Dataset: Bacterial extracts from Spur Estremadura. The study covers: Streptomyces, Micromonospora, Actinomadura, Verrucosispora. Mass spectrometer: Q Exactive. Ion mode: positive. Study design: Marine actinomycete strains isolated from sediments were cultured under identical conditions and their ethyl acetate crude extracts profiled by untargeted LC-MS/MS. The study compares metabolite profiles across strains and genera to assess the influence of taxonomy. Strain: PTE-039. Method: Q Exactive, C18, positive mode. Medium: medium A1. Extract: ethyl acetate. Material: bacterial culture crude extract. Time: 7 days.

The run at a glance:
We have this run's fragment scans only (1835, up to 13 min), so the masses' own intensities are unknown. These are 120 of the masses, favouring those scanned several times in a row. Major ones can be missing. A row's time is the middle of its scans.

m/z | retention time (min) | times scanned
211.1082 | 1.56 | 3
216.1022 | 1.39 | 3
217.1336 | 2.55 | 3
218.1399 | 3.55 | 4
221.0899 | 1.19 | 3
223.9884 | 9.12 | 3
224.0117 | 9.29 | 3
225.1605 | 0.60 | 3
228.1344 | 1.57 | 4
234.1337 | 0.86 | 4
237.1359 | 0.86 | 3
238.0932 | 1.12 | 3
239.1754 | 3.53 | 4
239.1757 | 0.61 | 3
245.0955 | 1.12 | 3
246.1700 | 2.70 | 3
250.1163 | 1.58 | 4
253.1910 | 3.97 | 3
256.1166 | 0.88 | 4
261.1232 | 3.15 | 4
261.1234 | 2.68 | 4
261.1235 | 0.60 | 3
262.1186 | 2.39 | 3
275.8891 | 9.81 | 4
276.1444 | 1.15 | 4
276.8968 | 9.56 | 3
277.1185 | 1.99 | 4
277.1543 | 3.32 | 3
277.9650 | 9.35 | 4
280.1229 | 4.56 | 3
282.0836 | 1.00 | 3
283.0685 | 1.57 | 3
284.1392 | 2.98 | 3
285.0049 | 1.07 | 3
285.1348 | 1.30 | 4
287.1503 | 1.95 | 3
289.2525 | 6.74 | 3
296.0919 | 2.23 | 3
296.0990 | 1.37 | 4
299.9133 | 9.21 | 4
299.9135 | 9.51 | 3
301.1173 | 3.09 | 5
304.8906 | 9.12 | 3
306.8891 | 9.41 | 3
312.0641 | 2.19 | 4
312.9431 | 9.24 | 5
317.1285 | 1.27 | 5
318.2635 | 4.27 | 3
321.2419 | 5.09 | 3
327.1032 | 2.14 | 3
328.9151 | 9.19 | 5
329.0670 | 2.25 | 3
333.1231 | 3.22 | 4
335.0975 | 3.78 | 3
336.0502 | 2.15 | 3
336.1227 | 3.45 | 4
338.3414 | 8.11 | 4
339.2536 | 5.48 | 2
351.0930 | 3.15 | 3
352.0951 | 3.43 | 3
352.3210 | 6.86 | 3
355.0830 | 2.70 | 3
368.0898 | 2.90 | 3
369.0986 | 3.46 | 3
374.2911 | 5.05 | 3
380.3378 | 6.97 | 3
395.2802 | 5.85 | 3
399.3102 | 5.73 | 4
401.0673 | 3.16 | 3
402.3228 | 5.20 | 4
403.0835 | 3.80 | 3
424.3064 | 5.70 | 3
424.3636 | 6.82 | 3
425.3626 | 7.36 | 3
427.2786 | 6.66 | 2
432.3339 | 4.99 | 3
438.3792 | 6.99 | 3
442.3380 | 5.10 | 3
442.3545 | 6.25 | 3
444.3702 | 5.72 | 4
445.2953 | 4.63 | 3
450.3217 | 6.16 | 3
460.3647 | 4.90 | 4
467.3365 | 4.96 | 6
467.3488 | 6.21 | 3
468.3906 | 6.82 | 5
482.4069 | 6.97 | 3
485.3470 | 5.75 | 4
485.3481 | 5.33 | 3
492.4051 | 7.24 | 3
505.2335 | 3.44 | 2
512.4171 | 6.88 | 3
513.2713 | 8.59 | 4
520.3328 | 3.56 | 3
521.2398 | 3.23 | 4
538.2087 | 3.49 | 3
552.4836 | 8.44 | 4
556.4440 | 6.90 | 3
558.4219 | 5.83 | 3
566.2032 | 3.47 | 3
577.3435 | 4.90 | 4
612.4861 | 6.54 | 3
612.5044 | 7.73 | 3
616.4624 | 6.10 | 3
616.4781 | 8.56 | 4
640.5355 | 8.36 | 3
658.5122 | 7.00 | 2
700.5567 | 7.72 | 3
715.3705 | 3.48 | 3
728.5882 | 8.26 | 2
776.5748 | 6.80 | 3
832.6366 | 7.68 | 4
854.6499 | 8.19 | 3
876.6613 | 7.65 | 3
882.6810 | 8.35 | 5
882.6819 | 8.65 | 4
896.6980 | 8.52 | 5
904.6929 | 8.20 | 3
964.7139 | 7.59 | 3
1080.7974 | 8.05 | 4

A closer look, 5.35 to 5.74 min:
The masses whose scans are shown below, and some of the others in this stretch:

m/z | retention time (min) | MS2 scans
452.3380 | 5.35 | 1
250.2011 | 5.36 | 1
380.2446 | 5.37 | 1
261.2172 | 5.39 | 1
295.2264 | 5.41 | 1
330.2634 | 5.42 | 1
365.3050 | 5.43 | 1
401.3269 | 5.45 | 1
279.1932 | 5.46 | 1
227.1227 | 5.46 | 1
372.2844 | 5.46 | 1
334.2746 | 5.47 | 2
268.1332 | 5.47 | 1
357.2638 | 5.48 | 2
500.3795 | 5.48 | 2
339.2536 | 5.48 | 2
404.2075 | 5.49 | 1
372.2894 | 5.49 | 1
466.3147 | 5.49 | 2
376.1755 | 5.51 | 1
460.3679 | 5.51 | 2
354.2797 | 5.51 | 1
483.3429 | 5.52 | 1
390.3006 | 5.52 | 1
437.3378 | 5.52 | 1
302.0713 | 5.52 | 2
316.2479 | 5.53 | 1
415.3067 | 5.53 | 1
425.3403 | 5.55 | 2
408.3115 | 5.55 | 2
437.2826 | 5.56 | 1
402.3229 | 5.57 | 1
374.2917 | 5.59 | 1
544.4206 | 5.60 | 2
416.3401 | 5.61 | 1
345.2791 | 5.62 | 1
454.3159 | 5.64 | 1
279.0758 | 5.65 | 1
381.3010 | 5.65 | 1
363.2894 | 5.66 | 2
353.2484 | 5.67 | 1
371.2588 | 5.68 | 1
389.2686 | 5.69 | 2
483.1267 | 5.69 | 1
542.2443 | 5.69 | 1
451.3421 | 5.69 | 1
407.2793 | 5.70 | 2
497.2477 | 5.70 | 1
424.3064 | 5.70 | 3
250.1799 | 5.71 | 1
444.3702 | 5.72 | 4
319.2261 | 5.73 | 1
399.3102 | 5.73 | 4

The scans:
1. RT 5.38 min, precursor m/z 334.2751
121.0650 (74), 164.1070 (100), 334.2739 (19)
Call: Ion formula probably C21H36NO2+. This scan alone may not settle the call.
Annotated peaks: m/z 121.0650 C8H9O+; m/z 164.1070 C10H14NO+; m/z 334.2739 precursor

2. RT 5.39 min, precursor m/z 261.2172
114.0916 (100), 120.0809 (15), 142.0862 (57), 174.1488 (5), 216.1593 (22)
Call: Ion formula probably C13H29N2O3+. Class: Fatty Acyls.
Annotated peaks: m/z 114.0916 C6H12NO+; m/z 120.0809 C8H10N+; m/z 142.0862 C7H12NO2+; m/z 174.1488 C9H20NO2+; m/z 216.1593 C11H22NO3+

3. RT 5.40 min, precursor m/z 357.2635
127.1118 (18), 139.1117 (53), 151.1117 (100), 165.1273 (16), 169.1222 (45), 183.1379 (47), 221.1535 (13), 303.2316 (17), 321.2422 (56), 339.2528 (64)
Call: Composition C20H37O5+; not identified further.
Annotated peaks: m/z 127.1118 C8H15O+; m/z 139.1117 C9H15O+; m/z 151.1117 C10H15O+; m/z 165.1273 C11H17O+; m/z 169.1222 C10H17O2+; m/z 183.1379 C11H19O2+; m/z 303.2316 C20H31O2+; m/z 321.2422 C20H33O3+; m/z 339.2528 C20H35O4+

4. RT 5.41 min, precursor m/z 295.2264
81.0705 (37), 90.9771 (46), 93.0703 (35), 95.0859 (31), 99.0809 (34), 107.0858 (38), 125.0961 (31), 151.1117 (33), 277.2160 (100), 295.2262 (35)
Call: Composition C18H31O3+; not identified further.
Annotated peaks: m/z 81.0705 C6H9+; m/z 93.0703 C7H9+; m/z 95.0859 C7H11+; m/z 99.0809 C6H11O+; m/z 107.0858 C8H11+; m/z 125.0961 C8H13O+; m/z 151.1117 C10H15O+; m/z 277.2160 C18H29O2+; m/z 295.2262 precursor

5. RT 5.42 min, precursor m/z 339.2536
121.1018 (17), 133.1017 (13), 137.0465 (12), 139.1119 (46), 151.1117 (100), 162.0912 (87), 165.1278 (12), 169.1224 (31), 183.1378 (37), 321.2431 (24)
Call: Composition C20H35O4+; not identified further.
Annotated peaks: m/z 121.1018 C9H13+; m/z 133.1017 C10H13+; m/z 139.1119 C9H15O+; m/z 151.1117 C10H15O+; m/z 165.1278 C11H17O+; m/z 169.1224 C10H17O2+; m/z 183.1378 C11H19O2+; m/z 321.2431 C20H33O3+

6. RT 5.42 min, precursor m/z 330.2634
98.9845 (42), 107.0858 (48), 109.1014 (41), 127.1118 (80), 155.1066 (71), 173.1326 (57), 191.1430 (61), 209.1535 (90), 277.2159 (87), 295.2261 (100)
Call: Ion C18H36NO4+, likely [M+NH4]+ of C18H32O4; structure open.
Annotated peaks: m/z 107.0858 C8H11+; m/z 109.1014 C8H13+; m/z 127.1118 C8H15O+; m/z 155.1066 C9H15O2+; m/z 173.1326 C13H17+; m/z 277.2159 C18H29O2+; m/z 295.2261 C18H31O3+

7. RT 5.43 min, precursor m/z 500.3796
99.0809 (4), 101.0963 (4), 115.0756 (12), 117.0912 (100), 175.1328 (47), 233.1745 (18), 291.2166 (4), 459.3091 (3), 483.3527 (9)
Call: [M+NH4]+ of C24H50O9, probably PPG (8), CC(O)COC(C)COC(C)COC(C)COC(C)COC(C)COC(C)COC(C)CO.
Annotated peaks: m/z 99.0809 C6H11O+; m/z 101.0963 C6H13O+; m/z 115.0756 C6H11O2+; m/z 117.0912 C6H13O2+; m/z 175.1328 C9H19O3+; m/z 233.1745 C12H25O4+; m/z 483.3527 C24H51O9+
Chance of each structure for C24H50O9 [M+NH4]+: PPG (8), CC(O)COC(C)COC(C)COC(C)COC(C)COC(C)COC(C)COC(C)CO 0.77; OCCCOCCCOCCCOCCCOCCCOCCCOCCCOCCCO 0.05; CC(O)COC(C)COC(C)COC(C)COCC(C)OCC(C)OCC(C)OCC(C)O 0.04; none of these 0.14

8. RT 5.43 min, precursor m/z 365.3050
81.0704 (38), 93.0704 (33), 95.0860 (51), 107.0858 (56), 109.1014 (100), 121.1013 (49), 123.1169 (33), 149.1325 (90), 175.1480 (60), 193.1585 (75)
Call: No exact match. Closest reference: FA 20:2 ([M+H]+ 309.2788), shifted by +56.0262 (+C3H4O). Ion C23H41O3+, neutral C23H40O3. The link is tentative.
Annotated peaks: m/z 81.0704 C6H9+; m/z 93.0704 C7H9+; m/z 95.0860 C7H11+; m/z 107.0858 C8H11+; m/z 109.1014 C8H13+; m/z 121.1013 C9H13+; m/z 123.1169 C9H15+; m/z 149.1325 C11H17+; m/z 175.1480 C13H19+; m/z 193.1585 C13H21O+

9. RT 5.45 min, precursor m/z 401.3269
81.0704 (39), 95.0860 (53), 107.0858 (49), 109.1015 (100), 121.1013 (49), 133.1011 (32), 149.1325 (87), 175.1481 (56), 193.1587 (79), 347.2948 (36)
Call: Precursor loses 3 H2O to 347.2948. Ranked ion formulas (unconfirmed): C23H45O5+, score 0.87. The first would be C23H44O5 as [M+H]+. Under C23H45O5+: fragment formulas: 347.2948 C23H39O2+, 193.1587 C13H21O+, 175.1481 C13H19+, 149.1325 C11H17+, 133.1011 C10H13+, 121.1013 C9H13+, 109.1015 C8H13+, 107.0858 C8H11+, 95.0860 C7H11+, 81.0704 C6H9+. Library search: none. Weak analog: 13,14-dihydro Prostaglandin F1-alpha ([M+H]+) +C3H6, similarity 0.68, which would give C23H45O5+.

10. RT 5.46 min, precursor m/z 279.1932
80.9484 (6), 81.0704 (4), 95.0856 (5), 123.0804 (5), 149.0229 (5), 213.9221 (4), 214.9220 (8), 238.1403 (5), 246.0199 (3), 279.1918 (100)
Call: Ion formula probably C15H28NaO3+. This ion alone may not settle the call.

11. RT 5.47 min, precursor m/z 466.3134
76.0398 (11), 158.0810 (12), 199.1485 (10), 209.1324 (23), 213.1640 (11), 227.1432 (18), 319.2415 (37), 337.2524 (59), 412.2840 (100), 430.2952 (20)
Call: [M+H]+ of C26H43NO6, probably glycocholic acid, CC(CCC(=O)NCC(=O)O)C1CCC2C3C(O)CC4CC(O)CCC4(C)C3CC(O)C12C.
Annotated peaks: m/z 76.0398 C2H6NO2+; m/z 158.0810 C7H12NO3+ (*C(C)CCC(=O)NCC(=O)O); m/z 199.1485 C15H19+; m/z 209.1324 C16H17+; m/z 213.1640 C16H21+; m/z 227.1432 C16H19O+; m/z 319.2415 C24H31+; m/z 337.2524 C24H33O+; m/z 412.2840 C26H38NO3+; m/z 430.2952 C26H40NO4+
Chance of each structure for C26H43NO6 [M+H]+: glycocholic acid, CC(CCC(=O)NCC(=O)O)C1CCC2C3C(O)CC4CC(O)CCC4(C)C3CC(O)C12C 0.71; CC(CCC(=O)NCC(=O)O)C1CCC2C3(O)CCC4CC(O)CCC4(C)C3CC(O)C12C 0.06; none of these 0.23

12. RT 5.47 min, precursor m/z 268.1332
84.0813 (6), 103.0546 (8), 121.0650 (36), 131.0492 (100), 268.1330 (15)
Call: Composition C17H18NO2+; not identified further. Class: Cinnamic acids and derivatives.
Annotated peaks: m/z 84.0813 C5H10N+; m/z 103.0546 C8H7+; m/z 121.0650 C8H9O+; m/z 131.0492 C9H7O+; m/z 268.1330 precursor

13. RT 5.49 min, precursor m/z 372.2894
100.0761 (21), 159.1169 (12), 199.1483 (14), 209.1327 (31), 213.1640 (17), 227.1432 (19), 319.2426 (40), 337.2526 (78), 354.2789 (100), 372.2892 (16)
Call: Composition C24H38NO2+; not identified further. Class: Steroids and steroid derivatives.
Annotated peaks: m/z 100.0761 C5H10NO+; m/z 159.1169 C12H15+; m/z 199.1483 C15H19+; m/z 213.1640 C16H21+; m/z 227.1432 C16H19O+; m/z 319.2426 C24H31+; m/z 337.2526 C24H33O+; m/z 354.2789 C24H36NO+; m/z 372.2892 precursor

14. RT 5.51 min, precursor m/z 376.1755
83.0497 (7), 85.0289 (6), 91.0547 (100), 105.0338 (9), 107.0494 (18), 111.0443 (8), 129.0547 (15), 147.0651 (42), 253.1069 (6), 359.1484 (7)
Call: Ion C20H26NO6+, likely [M+NH4]+ of C20H22O6; structure open.
Annotated peaks: m/z 83.0497 C5H7O+; m/z 85.0289 C4H5O2+; m/z 91.0547 C7H7+; m/z 105.0338 C7H5O+; m/z 107.0494 C7H7O+; m/z 111.0443 C6H7O2+; m/z 129.0547 C6H9O3+; m/z 147.0651 C6H11O4+; m/z 253.1069 C13H17O5+; m/z 359.1484 C20H23O6+
Chance of each structure for C20H22O6 [M+NH4]+: OCC(O)C1OC(c2ccccc2)OC2COC(c3ccccc3)OC21 0.15; OCC1OC(c2ccccc2)OC2C(CO)OC(c3ccccc3)OC12 0.09; OCC1OC(c2ccccc2)OCC(O)C2OC(c3ccccc3)OC12 0.06; OC1COC(c2ccccc2)OCC2OC(c3ccccc3)OC2C1O 0.05; OC1COC(c2ccccc2)OC(C2COC(c3ccccc3)O2)C1O 0.05; none of these 0.60

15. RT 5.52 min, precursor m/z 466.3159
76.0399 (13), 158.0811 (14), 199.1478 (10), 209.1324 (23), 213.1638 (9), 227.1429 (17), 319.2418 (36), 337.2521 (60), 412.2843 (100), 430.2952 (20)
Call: Level 2: glycocholic acid | C26H43NO6 | [M+H]+ | C1CC2C3C(O)CC4CC(O)CCC4(C)C3CC(O)C2(C)C1C(C)CCC(=O)NCC(=O)O Stereochemistry is not determined.
Annotated peaks: m/z 76.0399 C2H6NO2+; m/z 158.0811 C7H12NO3+ (*C(C)CCC(=O)NCC(=O)O); m/z 199.1478 C15H19+; m/z 209.1324 C16H17+; m/z 213.1638 C16H21+; m/z 227.1429 C16H19O+; m/z 319.2418 C24H31+; m/z 337.2521 C24H33O+; m/z 412.2843 C26H38NO3+; m/z 430.2952 C26H40NO4+

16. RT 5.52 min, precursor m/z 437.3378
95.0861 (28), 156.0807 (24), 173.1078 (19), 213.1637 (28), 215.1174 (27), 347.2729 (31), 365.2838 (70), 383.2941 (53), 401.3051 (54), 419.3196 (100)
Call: By mass alone: 173.1078 C11H13N2+, 156.0807 C11H10N+, 95.0861 C7H11+. Formula: undetermined. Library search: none.

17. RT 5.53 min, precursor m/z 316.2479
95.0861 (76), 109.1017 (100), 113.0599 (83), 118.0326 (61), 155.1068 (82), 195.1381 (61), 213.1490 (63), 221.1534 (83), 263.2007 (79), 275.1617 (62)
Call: Ion formula probably C17H34NO4+.
Annotated peaks: m/z 95.0861 C7H11+; m/z 109.1017 C8H13+; m/z 113.0599 C6H9O2+; m/z 155.1068 C9H15O2+; m/z 213.1490 C12H21O3+; m/z 221.1534 C14H21O2+; m/z 263.2007 C17H27O2+

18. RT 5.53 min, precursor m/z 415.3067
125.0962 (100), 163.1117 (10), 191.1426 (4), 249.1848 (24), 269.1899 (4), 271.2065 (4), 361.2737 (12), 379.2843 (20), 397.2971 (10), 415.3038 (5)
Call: Ranked ion formulas (unconfirmed): C24H39N4O2+, score 0.82. The first would be C24H38N4O2 as [M+H]+. Under C24H39N4O2+: assigned ions: 397.2971 C24H37N4O+, 379.2843 C24H35N4+, 271.2065 C19H27O+, 249.1848 C16H25O2+, 191.1426 C13H19O+, 163.1117 C11H15O+, 125.0962 C8H13O+. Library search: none.

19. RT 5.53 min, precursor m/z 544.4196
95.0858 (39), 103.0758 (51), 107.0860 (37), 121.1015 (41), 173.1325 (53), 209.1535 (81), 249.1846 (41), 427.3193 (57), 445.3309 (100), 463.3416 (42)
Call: Ion C30H58NO7+, likely [M+NH4]+ of C30H54O7; structure open.
Annotated peaks: m/z 95.0858 C7H11+; m/z 103.0758 C5H11O2+; m/z 107.0860 C8H11+; m/z 121.1015 C9H13+; m/z 173.1325 C13H17+; m/z 209.1535 C13H21O2+; m/z 249.1846 C16H25O2+; m/z 427.3193 C28H43O3+; m/z 445.3309 C28H45O4+; m/z 463.3416 C28H47O5+

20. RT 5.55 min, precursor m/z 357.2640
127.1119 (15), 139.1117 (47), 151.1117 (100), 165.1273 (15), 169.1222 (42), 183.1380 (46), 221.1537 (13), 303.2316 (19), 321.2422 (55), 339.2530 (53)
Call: Ion C20H37O5+, likely [M+H]+ of C20H36O5; structure open.
Annotated peaks: m/z 127.1119 C8H15O+; m/z 139.1117 C9H15O+; m/z 151.1117 C10H15O+; m/z 165.1273 C11H17O+; m/z 169.1222 C10H17O2+; m/z 183.1380 C11H19O2+; m/z 303.2316 C20H31O2+; m/z 321.2422 C20H33O3+; m/z 339.2530 C20H35O4+
Chance of each structure for C20H36O5 [M+H]+: Lagochilin, CC1CCC2C(C)(CO)C(O)CCC2(C)C12CCC(CO)(CCO)O2 0.09; CC(C)(O)C1CCC(C)(C2CCC(C3(C)CCC(C(C)(C)O)O3)O2)O1 0.04; none of these 0.87

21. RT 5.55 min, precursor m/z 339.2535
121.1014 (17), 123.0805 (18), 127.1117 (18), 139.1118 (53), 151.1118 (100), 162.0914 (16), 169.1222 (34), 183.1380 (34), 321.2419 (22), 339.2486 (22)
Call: Elutes with scan 20, and the two masses fit one molecule, C20H36O5, as [M+H]+ there and [M+H-H2O]+ here. So this ion is probably C20H35O4+.
Annotated peaks: m/z 121.1014 C9H13+; m/z 123.0805 C8H11O+; m/z 127.1117 C8H15O+; m/z 139.1118 C9H15O+; m/z 151.1118 C10H15O+; m/z 169.1222 C10H17O2+; m/z 183.1380 C11H19O2+; m/z 321.2419 C20H33O3+

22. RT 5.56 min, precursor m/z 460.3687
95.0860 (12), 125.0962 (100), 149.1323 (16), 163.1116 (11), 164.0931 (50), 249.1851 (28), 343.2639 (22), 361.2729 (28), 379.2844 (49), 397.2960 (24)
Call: By mass alone: 164.0931 C7H10N5+, 163.1116 C11H15O+, 149.1323 C11H17+, 125.0962 C8H13O+, 95.0860 C7H11+. Formula: undetermined. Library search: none.

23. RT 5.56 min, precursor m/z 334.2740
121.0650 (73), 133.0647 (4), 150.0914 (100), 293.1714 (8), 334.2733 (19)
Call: Ion C21H36NO2+, likely [M+H]+ of C21H35NO2; structure open.
Annotated peaks: m/z 121.0650 C8H9O+; m/z 150.0914 C9H12NO+; m/z 334.2733 precursor
Chance of each structure for C21H35NO2 [M+H]+: CCCCCCCCCCC(=O)CCNCCc1ccc(O)cc1 (in silico) 0.12; none of these 0.88

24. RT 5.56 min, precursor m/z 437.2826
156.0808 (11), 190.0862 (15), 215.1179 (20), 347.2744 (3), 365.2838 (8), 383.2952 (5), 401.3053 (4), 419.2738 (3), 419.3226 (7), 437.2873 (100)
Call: Precursor loses HCl to 401.3053. By mass alone: 156.0808 C11H10N+. Ranked ion formulas (unconfirmed): C24H41N2O3S+, score 0.42. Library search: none.

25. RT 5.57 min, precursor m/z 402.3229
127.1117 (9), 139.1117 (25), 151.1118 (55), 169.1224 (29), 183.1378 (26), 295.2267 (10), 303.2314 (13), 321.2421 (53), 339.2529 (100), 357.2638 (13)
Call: Composition C22H44NO5+; not identified further.
Annotated peaks: m/z 127.1117 C8H15O+; m/z 139.1117 C9H15O+; m/z 151.1118 C10H15O+; m/z 169.1224 C10H17O2+; m/z 183.1378 C11H19O2+; m/z 303.2314 C20H31O2+; m/z 321.2421 C20H33O3+; m/z 339.2529 C20H35O4+; m/z 357.2638 C20H37O5+

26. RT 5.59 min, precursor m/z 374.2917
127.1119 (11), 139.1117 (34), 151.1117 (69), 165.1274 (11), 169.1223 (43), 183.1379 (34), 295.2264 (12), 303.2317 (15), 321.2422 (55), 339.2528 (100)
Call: Ion C20H40NO5+, likely [M+NH4]+ of C20H36O5; structure open.
Annotated peaks: m/z 127.1119 C8H15O+; m/z 139.1117 C9H15O+; m/z 151.1117 C10H15O+; m/z 165.1274 C11H17O+; m/z 169.1223 C10H17O2+; m/z 183.1379 C11H19O2+; m/z 295.2264 C18H31O3+; m/z 303.2317 C20H31O2+; m/z 321.2422 C20H33O3+; m/z 339.2528 C20H35O4+

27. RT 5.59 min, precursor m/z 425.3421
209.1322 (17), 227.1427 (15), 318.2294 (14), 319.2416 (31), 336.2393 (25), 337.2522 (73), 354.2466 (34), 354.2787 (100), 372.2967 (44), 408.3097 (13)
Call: Formula: undetermined. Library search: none.

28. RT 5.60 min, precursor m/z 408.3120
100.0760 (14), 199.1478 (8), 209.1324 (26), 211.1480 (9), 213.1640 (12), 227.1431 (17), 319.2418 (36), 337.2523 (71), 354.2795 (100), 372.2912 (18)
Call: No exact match. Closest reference: glycocholic acid, CC(CCC(=O)NCC(=O)O)C1CCC2C3C(O)CC4CC(O)CCC4(C)C3CC(O)C12C ([M+H]+ 466.3163), shifted by -58.0055 (-C2H2O2). Formula C24H41NO4, [M+H]+. The link is tentative.
Annotated peaks: m/z 100.0760 C5H10NO+; m/z 199.1478 C15H19+; m/z 209.1324 C16H17+; m/z 211.1480 C16H19+; m/z 213.1640 C16H21+; m/z 319.2418 C24H31+; m/z 337.2523 C24H33O+; m/z 354.2795 C24H36NO+; m/z 372.2912 C24H38NO2+

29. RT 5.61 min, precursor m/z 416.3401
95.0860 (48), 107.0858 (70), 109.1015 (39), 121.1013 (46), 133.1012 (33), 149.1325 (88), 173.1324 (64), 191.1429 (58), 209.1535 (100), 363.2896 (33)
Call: By mass alone: 173.1324 C13H17+, 149.1325 C11H17+, 133.1012 C10H13+, 121.1013 C9H13+, 109.1015 C8H13+, 107.0858 C8H11+, 95.0860 C7H11+. Formula: undetermined. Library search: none.

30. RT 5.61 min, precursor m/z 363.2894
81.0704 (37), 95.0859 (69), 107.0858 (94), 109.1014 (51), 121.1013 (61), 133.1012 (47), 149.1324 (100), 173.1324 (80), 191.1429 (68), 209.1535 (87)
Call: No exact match. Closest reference: FA 20:3 ([M+H]+ 307.2632), shifted by +56.0262 (+C3H4O). So [M+H]+ of C23H38O3. The link is tentative.
Annotated peaks: m/z 81.0704 C6H9+; m/z 95.0859 C7H11+; m/z 107.0858 C8H11+; m/z 109.1014 C8H13+; m/z 121.1013 C9H13+; m/z 133.1012 C10H13+; m/z 149.1324 C11H17+; m/z 173.1324 C13H17+; m/z 191.1429 C13H19O+; m/z 209.1535 C13H21O2+

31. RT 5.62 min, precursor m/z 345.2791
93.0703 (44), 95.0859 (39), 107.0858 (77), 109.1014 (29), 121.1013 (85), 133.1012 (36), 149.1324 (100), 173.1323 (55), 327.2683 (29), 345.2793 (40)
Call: Appears at about the same time as scan 30, and the two masses fit one molecule, C23H38O3, as [M+H]+ there and [M+H-H2O]+ here. So this ion is probably C23H37O2+.
Annotated peaks: m/z 93.0703 C7H9+; m/z 95.0859 C7H11+; m/z 107.0858 C8H11+; m/z 109.1014 C8H13+; m/z 121.1013 C9H13+; m/z 133.1012 C10H13+; m/z 149.1324 C11H17+; m/z 173.1323 C13H17+; m/z 327.2683 C23H35O+; m/z 345.2793 precursor

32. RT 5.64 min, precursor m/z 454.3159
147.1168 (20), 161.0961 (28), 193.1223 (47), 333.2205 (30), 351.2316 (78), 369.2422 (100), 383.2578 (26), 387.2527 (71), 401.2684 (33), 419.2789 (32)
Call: Ion C25H44NO6+, likely [M+NH4]+ of C25H40O6; structure open.
Annotated peaks: m/z 147.1168 C11H15+; m/z 161.0961 C11H13O+; m/z 193.1223 C12H17O2+; m/z 351.2316 C24H31O2+; m/z 369.2422 C24H33O3+; m/z 383.2578 C25H35O3+; m/z 387.2527 C24H35O4+; m/z 401.2684 C25H37O4+; m/z 419.2789 C25H39O5+

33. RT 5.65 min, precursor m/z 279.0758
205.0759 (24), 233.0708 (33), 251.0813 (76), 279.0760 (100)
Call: Ion C16H11N2O3+, likely [M+H]+ of C16H10N2O3; structure open.
Annotated peaks: m/z 205.0759 C14H9N2+; m/z 233.0708 C15H9N2O+; m/z 251.0813 C15H11N2O2+; m/z 279.0760 precursor
Chance of each structure for C16H10N2O3 [M+H]+: 1-(furan-3-yl)-9H-pyrido[3,4-b]indole-3-carboxylic acid, O=C(O)c1cc2c([nH]c3ccccc32)c(-c2ccoc2)n1 0.24; Dehydroxymethylflazine, O=C(O)c1cc2c([nH]c3ccccc32)c(-c2ccco2)n1 0.23; O=C(O)C(=O)c1c[nH]c2c1ccc1c3ccccc3[nH]c12 0.04; 11-oxo-5,10-dihydroindolo[3,2-b]quinoline-9-carboxylic acid, O=C(O)c1cccc2c1[nH]c1c(=O)c3ccccc3[nH]c12 0.03; none of these 0.46

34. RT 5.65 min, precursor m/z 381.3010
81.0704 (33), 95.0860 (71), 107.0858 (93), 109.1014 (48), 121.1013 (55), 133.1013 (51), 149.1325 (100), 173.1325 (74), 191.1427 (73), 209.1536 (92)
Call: Ion formula probably C23H41O4+.
Annotated peaks: m/z 81.0704 C6H9+; m/z 95.0860 C7H11+; m/z 107.0858 C8H11+; m/z 109.1014 C8H13+; m/z 121.1013 C9H13+; m/z 133.1013 C10H13+; m/z 149.1325 C11H17+; m/z 173.1325 C13H17+; m/z 191.1427 C13H19O+; m/z 209.1536 C13H21O2+

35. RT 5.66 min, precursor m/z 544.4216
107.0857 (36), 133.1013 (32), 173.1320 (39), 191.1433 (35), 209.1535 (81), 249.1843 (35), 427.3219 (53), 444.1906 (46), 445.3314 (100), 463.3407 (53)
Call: Ion C30H58NO7+, likely [M+NH4]+ of C30H54O7; structure open.
Annotated peaks: m/z 107.0857 C8H11+; m/z 133.1013 C10H13+; m/z 173.1320 C13H17+; m/z 191.1433 C13H19O+; m/z 209.1535 C13H21O2+; m/z 249.1843 C16H25O2+; m/z 427.3219 C28H43O3+; m/z 445.3314 C28H45O4+; m/z 463.3407 C28H47O5+

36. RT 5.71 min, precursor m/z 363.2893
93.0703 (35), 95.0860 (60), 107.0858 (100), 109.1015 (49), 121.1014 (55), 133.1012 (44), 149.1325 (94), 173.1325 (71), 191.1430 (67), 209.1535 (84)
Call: Ion formula probably C23H39O3+.
Annotated peaks: m/z 93.0703 C7H9+; m/z 95.0860 C7H11+; m/z 107.0858 C8H11+; m/z 109.1015 C8H13+; m/z 121.1014 C9H13+; m/z 133.1012 C10H13+; m/z 149.1325 C11H17+; m/z 173.1325 C13H17+; m/z 191.1430 C13H19O+; m/z 209.1535 C13H21O2+

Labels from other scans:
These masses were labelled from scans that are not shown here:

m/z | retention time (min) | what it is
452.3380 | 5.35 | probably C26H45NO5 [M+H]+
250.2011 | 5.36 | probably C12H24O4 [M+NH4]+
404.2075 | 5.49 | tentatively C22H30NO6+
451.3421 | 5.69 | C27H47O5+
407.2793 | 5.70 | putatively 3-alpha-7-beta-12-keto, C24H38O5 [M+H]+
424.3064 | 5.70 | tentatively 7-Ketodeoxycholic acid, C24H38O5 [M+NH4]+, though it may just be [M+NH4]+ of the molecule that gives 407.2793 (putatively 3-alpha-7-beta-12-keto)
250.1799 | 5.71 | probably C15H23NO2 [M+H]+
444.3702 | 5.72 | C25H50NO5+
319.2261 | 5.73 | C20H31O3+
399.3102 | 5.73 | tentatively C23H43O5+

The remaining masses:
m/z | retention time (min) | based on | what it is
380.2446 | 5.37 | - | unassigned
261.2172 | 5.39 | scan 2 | tentatively C13H29N2O3+
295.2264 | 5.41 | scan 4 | C18H31O3+
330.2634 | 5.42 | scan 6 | probably C18H32O4 [M+NH4]+
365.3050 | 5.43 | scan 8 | probably C23H40O3 [M+H]+
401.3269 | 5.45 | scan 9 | unassigned
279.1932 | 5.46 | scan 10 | tentatively C15H28NaO3+
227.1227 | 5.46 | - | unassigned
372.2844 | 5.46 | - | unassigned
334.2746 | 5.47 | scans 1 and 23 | probably C21H35NO2 [M+H]+
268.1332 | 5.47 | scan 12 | C17H18NO2+
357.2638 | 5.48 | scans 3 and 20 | probably C20H36O5 [M+H]+
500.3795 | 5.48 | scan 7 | likely PPG (8), C24H50O9 [M+NH4]+, usually a lab contaminant
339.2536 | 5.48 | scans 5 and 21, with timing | probably [M+H-H2O]+ of the molecule that gives 357.2638 (C20H36O5)
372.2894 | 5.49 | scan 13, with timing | probably [M+H-2H2O]+ of the molecule that gives 408.3115 (C24H41NO4)
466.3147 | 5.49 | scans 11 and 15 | likely glycocholic acid, C26H43NO6 [M+H]+
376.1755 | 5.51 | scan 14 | probably C20H22O6 [M+NH4]+
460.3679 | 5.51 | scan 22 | unassigned
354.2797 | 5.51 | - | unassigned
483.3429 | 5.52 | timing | probably [M+NH4]+ of the molecule that gives 466.3147 (likely glycocholic acid)
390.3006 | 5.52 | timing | probably [M+H-H2O]+ of the molecule that gives 408.3115 (C24H41NO4)
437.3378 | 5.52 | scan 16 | unassigned
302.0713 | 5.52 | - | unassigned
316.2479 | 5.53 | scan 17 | tentatively C17H34NO4+
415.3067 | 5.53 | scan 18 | unassigned
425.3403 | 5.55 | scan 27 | unassigned
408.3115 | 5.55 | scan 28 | probably C24H41NO4 [M+H]+
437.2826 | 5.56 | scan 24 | unassigned
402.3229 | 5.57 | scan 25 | C22H44NO5+
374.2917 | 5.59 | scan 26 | probably C20H36O5 [M+NH4]+
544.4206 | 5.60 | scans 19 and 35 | probably C30H54O7 [M+NH4]+
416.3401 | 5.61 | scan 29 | unassigned
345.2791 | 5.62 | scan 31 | C23H37O2+
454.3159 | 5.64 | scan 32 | probably C25H40O6 [M+NH4]+
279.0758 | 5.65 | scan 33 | probably C16H10N2O3 [M+H]+
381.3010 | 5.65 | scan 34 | tentatively C23H41O4+
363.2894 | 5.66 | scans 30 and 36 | probably C23H38O3 [M+H]+
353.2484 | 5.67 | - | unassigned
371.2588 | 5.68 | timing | probably [M+H-2H2O]+ of the molecule that gives 407.2793 (putatively 3-alpha-7-beta-12-keto)
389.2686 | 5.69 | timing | probably [M+H-H2O]+ of the molecule that gives 407.2793 (putatively 3-alpha-7-beta-12-keto)
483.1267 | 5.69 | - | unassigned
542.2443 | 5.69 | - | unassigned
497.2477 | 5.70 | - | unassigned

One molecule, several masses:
- At 5.48 min, 2 masses probably come from one molecule, C20H36O5: 357.2638 [M+H]+ and 339.2536 [M+H-H2O]+.
- At 5.49 min, 2 masses probably come from one molecule, likely glycocholic acid (C26H43NO6): 466.3147 [M+H]+ and 483.3429 [M+NH4]+.
- At 5.55 min, 3 masses probably come from one molecule, C24H41NO4: 408.3115 [M+H]+, 390.3006 [M+H-H2O]+ and 372.2894 [M+H-2H2O]+.
- At 5.70 min, 3 masses probably come from one molecule, putatively 3-alpha-7-beta-12-keto (C24H38O5): 407.2793 [M+H]+, 389.2686 [M+H-H2O]+ and 371.2588 [M+H-2H2O]+.